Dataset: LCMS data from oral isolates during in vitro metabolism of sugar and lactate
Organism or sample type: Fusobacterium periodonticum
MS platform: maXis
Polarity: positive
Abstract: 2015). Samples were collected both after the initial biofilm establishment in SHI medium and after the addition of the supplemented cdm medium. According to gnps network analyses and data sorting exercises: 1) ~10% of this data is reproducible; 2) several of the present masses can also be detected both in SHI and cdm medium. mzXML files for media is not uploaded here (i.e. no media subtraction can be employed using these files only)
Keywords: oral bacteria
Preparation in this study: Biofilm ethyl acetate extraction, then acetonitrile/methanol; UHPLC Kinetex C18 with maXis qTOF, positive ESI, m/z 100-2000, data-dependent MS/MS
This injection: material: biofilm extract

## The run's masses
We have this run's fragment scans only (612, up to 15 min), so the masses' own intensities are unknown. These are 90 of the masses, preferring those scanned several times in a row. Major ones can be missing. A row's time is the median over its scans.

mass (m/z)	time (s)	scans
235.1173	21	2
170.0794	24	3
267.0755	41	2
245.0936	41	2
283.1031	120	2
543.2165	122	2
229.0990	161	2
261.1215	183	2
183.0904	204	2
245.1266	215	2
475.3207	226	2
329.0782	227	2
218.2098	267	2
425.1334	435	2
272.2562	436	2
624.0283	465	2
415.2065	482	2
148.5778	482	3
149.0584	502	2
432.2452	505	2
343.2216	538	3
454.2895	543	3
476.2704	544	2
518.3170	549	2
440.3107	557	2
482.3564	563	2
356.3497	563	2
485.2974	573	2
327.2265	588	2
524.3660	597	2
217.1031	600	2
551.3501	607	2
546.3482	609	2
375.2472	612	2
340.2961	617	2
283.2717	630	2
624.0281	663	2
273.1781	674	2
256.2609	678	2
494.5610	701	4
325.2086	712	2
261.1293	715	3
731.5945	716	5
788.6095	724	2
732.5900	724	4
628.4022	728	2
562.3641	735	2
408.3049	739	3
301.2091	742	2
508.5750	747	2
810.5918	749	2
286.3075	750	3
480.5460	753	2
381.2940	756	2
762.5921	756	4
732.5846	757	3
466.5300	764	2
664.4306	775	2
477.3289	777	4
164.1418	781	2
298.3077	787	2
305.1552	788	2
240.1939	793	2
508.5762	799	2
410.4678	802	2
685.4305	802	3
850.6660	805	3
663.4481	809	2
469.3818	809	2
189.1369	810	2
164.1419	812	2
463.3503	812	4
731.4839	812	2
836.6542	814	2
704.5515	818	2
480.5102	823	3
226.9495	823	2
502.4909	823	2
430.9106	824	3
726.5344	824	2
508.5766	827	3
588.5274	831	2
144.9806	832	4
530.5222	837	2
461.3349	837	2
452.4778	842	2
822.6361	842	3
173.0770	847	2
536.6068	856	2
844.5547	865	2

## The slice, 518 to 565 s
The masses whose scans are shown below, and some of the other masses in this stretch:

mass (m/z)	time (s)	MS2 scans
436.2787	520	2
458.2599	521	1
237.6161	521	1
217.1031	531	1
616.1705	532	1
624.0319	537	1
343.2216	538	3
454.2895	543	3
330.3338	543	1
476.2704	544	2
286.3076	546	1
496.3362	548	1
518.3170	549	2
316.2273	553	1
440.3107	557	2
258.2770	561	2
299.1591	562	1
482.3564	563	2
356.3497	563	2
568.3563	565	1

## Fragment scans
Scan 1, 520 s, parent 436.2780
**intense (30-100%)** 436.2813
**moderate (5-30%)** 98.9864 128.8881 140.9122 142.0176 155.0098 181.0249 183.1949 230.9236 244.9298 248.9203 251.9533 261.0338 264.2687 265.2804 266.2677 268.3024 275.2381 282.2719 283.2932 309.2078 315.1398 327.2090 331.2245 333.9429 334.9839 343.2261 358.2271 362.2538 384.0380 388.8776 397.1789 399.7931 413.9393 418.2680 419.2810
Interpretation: Losses from the precursor: H2O to 418.2680, C6H6 to 358.2271.

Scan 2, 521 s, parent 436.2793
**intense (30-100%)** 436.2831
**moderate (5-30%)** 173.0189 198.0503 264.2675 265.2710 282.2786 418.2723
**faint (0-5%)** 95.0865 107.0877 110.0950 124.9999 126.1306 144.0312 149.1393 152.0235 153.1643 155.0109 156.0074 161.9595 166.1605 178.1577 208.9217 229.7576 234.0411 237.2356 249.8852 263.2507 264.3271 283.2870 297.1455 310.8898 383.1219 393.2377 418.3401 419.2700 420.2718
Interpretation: Candidate ion formulas, none certain: C21H43NO6P+ 0.57; C23H38N3O5+ 0.28. If right, neutral C21H42NO6P, [M+H]+. If C21H43NO6P+: assigned ions: 418.2723 C21H41NO5P+, 393.2377 C19H38O6P+, 297.1455 C12H26O6P+, 282.2786 C18H36NO+, 264.2675 C18H34N+, 198.0503 C5H13NO5P+, 178.1577 C12H20N+, 173.0189 C3H10O6P+, 166.1605 C11H20N+, 153.1643 C11H21+, 124.9999 C2H6O4P+, 110.0950 C7H12N+, 95.0865 C7H11+.

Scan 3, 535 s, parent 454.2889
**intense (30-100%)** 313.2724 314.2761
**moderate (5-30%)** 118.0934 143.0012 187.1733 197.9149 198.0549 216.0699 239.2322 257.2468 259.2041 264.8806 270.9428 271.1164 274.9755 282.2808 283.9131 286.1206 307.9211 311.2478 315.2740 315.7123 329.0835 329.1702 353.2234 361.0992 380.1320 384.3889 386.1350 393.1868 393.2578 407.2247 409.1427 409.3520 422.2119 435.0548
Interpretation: Best ion formula, uncertain: C21H45NO7P+. A better scan would help confirm this.
Peak assignments:
- 257.2468: C16H33O2+
- 259.2041: C18H27O+
- 282.2808: C18H36NO+
- 313.2724: C19H37O3+
- 329.1702: C13H30O7P+
- 353.2234: C20H34O3P+

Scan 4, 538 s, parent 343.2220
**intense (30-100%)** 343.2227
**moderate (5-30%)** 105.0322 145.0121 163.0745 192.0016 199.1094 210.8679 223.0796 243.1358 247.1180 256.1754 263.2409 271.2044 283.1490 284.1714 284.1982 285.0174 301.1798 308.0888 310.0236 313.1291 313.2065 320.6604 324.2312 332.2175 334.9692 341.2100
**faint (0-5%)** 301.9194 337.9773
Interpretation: Best ion formula, uncertain: C20H32NaO3+. Another ion of the same compound would help confirm this.

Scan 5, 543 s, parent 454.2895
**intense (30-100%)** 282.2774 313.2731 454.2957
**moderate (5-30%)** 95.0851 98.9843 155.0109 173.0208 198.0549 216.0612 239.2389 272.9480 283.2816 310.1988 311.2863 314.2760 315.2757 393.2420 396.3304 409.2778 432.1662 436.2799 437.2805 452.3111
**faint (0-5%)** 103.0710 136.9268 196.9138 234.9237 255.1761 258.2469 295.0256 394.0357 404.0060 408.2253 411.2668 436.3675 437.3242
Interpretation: A weak lead: LPE 16:0, C21H44NO7P, [M+H]+.
Peak assignments:
- 95.0851: C7H11+
- 98.9843: H4O4P+
- 173.0208: C3H10O6P+
- 216.0612: C5H15NO6P+
- 239.2389: C16H31O+
- 282.2774: C18H36NO+
- 313.2731: C19H37O3+
- 393.2420: C19H38O6P+ loss of C2H7NO
- 436.2799: C21H43NO6P+ loss of H2O
- 454.2957: C21H45NO7P+ (precursor)

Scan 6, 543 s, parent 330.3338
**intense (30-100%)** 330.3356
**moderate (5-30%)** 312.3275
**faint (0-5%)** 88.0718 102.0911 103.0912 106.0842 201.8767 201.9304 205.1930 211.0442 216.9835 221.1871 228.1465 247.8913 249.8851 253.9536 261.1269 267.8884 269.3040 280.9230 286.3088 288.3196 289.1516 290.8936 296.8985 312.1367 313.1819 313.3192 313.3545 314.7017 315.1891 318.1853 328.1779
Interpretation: Best ion formula, uncertain: C20H44NO2+. A better scan would help confirm this.

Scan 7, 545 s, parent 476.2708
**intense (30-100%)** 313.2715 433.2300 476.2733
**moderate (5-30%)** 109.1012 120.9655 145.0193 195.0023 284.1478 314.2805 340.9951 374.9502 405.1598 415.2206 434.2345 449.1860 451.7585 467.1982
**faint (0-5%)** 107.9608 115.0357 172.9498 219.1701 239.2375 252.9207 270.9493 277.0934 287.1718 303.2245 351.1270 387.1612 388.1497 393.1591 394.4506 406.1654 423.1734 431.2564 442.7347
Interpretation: Comes out with scan 5, and the two masses fit one molecule, C21H44NO7P, as [M+H]+ there and [M+Na]+ here. A weak lead: LPE 16:0, C21H44NO7P, [M+Na]+. A better scan would help confirm this.
Peak assignments:
- 109.1012: C8H13+
- 115.0357: C3H8NaO3+
- 195.0023: C3H9NaO6P+
- 219.1701: C13H24NaO+
- 239.2375: C16H31O+
- 313.2715: C19H37O3+
- 415.2206: C19H37NaO6P+ loss of C2H7NO
- 431.2564: C20H41NaO6P+ loss of CH3NO
- 433.2300: C19H39NaO7P+ loss of C2H5N
- 476.2733: C21H44NNaO7P+ (precursor)

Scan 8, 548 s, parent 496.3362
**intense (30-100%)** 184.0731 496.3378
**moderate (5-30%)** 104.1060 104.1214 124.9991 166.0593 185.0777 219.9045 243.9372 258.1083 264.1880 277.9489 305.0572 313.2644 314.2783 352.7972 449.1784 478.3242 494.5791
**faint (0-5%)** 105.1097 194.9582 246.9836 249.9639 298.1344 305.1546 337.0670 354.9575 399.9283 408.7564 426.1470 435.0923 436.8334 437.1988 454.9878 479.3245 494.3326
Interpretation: Ion formula C24H51NO7P+; adduct and structure open. A better scan would help confirm this.
Peak assignments:
- 104.1060: C5H14NO+
- 124.9991: C2H6O4P+
- 258.1083: C8H21NO6P+
- 478.3242: C24H49NO6P+ loss of H2O
- 496.3378: C24H51NO7P+ (precursor)

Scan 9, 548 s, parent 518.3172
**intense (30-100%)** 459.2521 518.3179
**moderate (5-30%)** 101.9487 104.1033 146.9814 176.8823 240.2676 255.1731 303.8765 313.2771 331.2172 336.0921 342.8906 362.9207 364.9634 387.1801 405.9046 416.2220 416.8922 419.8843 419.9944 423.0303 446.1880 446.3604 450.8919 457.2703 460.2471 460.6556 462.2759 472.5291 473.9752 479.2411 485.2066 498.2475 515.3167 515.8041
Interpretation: Best ion formula, uncertain: C24H50NNaO7P+. A better scan would help confirm this.

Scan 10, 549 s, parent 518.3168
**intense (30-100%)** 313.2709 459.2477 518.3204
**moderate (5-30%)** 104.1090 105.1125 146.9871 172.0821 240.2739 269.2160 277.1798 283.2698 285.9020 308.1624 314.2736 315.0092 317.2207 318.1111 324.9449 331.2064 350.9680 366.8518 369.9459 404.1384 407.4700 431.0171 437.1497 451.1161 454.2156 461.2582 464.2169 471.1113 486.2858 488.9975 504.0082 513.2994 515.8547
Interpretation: Losses from the precursor: CH4O to 486.2858. Small ions: 105.1125 C3H13N4+.

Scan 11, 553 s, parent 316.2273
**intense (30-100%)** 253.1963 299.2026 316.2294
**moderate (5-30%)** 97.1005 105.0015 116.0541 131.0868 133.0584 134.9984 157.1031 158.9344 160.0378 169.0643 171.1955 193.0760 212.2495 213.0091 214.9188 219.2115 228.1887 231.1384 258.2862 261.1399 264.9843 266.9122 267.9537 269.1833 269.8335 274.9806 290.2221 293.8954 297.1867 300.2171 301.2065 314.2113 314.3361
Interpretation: Best ion formula, uncertain: C20H30NO2+.

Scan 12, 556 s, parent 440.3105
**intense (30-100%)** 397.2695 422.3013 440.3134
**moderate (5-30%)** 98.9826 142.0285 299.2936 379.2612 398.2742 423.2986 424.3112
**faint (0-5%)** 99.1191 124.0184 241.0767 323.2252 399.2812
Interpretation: Candidate ion formulas, none certain: C23H42N3O5+ 0.30.

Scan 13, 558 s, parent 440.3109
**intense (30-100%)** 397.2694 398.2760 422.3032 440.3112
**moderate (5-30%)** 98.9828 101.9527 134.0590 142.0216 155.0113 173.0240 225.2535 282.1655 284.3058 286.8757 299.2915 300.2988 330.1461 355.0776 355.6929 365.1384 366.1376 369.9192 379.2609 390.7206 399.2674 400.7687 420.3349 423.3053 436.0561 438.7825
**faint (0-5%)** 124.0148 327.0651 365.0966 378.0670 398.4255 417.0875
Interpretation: Candidate ion formulas, none certain: C21H47NO6P+ 0.36; C23H42N3O5+ 0.24. Losses from the precursor: C2H8NO4P to 299.2915.

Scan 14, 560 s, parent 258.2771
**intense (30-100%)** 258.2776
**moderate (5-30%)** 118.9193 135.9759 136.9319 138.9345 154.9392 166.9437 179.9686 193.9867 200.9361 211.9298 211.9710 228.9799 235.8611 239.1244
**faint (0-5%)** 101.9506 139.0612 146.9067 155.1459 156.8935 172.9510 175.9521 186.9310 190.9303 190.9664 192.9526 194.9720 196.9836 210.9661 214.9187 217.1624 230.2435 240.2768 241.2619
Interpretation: Best ion formula, uncertain: C16H36NO+. A better scan would help confirm this.

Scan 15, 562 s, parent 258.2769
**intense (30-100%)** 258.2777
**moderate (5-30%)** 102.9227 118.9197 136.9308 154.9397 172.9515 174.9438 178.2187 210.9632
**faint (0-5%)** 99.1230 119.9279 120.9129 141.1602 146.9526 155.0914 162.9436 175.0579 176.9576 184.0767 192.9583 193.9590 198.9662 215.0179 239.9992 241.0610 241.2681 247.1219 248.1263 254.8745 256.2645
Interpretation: Best ion formula, uncertain: C16H36NO+. A better scan would help confirm this.

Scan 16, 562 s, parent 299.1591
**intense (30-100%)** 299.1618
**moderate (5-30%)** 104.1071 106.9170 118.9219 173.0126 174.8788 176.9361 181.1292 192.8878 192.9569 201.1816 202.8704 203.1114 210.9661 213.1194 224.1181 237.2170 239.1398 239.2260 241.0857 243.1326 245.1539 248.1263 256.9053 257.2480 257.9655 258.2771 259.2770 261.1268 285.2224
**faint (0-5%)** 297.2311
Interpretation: Losses from the precursor: H3PO4 to 201.1816. Small ions: 104.1071 C5H14NO+.

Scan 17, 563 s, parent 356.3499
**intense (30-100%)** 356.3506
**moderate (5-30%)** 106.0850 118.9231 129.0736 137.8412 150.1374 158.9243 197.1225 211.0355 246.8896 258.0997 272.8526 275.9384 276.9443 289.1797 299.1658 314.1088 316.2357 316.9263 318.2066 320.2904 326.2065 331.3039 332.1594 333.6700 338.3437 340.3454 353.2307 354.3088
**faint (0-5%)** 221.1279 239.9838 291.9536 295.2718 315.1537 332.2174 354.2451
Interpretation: Best ion formula, uncertain: C22H46NO2+. A better scan would help confirm this.

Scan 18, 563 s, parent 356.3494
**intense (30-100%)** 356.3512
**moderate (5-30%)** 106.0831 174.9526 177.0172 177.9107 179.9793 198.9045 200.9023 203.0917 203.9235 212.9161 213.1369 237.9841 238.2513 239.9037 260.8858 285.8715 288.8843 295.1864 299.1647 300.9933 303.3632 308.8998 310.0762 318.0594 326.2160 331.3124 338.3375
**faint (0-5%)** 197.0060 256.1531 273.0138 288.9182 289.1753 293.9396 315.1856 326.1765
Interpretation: Best ion formula, uncertain: C22H46NO2+. A better scan would help confirm this.

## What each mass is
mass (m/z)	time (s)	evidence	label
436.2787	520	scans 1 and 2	unknown
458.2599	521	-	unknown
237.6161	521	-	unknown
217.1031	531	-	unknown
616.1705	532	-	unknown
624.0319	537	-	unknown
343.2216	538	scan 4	tentatively C20H32NaO3+
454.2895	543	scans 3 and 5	tentatively LPE 16:0, C21H44NO7P [M+H]+
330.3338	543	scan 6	tentatively C20H44NO2+
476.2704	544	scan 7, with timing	probably [M+Na]+ of the molecule that gives 454.2895 (tentatively LPE 16:0)
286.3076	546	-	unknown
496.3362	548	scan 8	probably C24H51NO7P+
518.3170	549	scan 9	tentatively C24H50NNaO7P+
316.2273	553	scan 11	tentatively C20H30NO2+
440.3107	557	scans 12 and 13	unknown
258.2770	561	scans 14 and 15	tentatively C16H36NO+
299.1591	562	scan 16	unknown
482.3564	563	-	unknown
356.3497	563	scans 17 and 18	tentatively C22H46NO2+
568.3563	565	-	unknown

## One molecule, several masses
- At 543 s, 2 masses probably come from one molecule, tentatively LPE 16:0 (C21H44NO7P): 454.2895 [M+H]+ and 476.2704 [M+Na]+.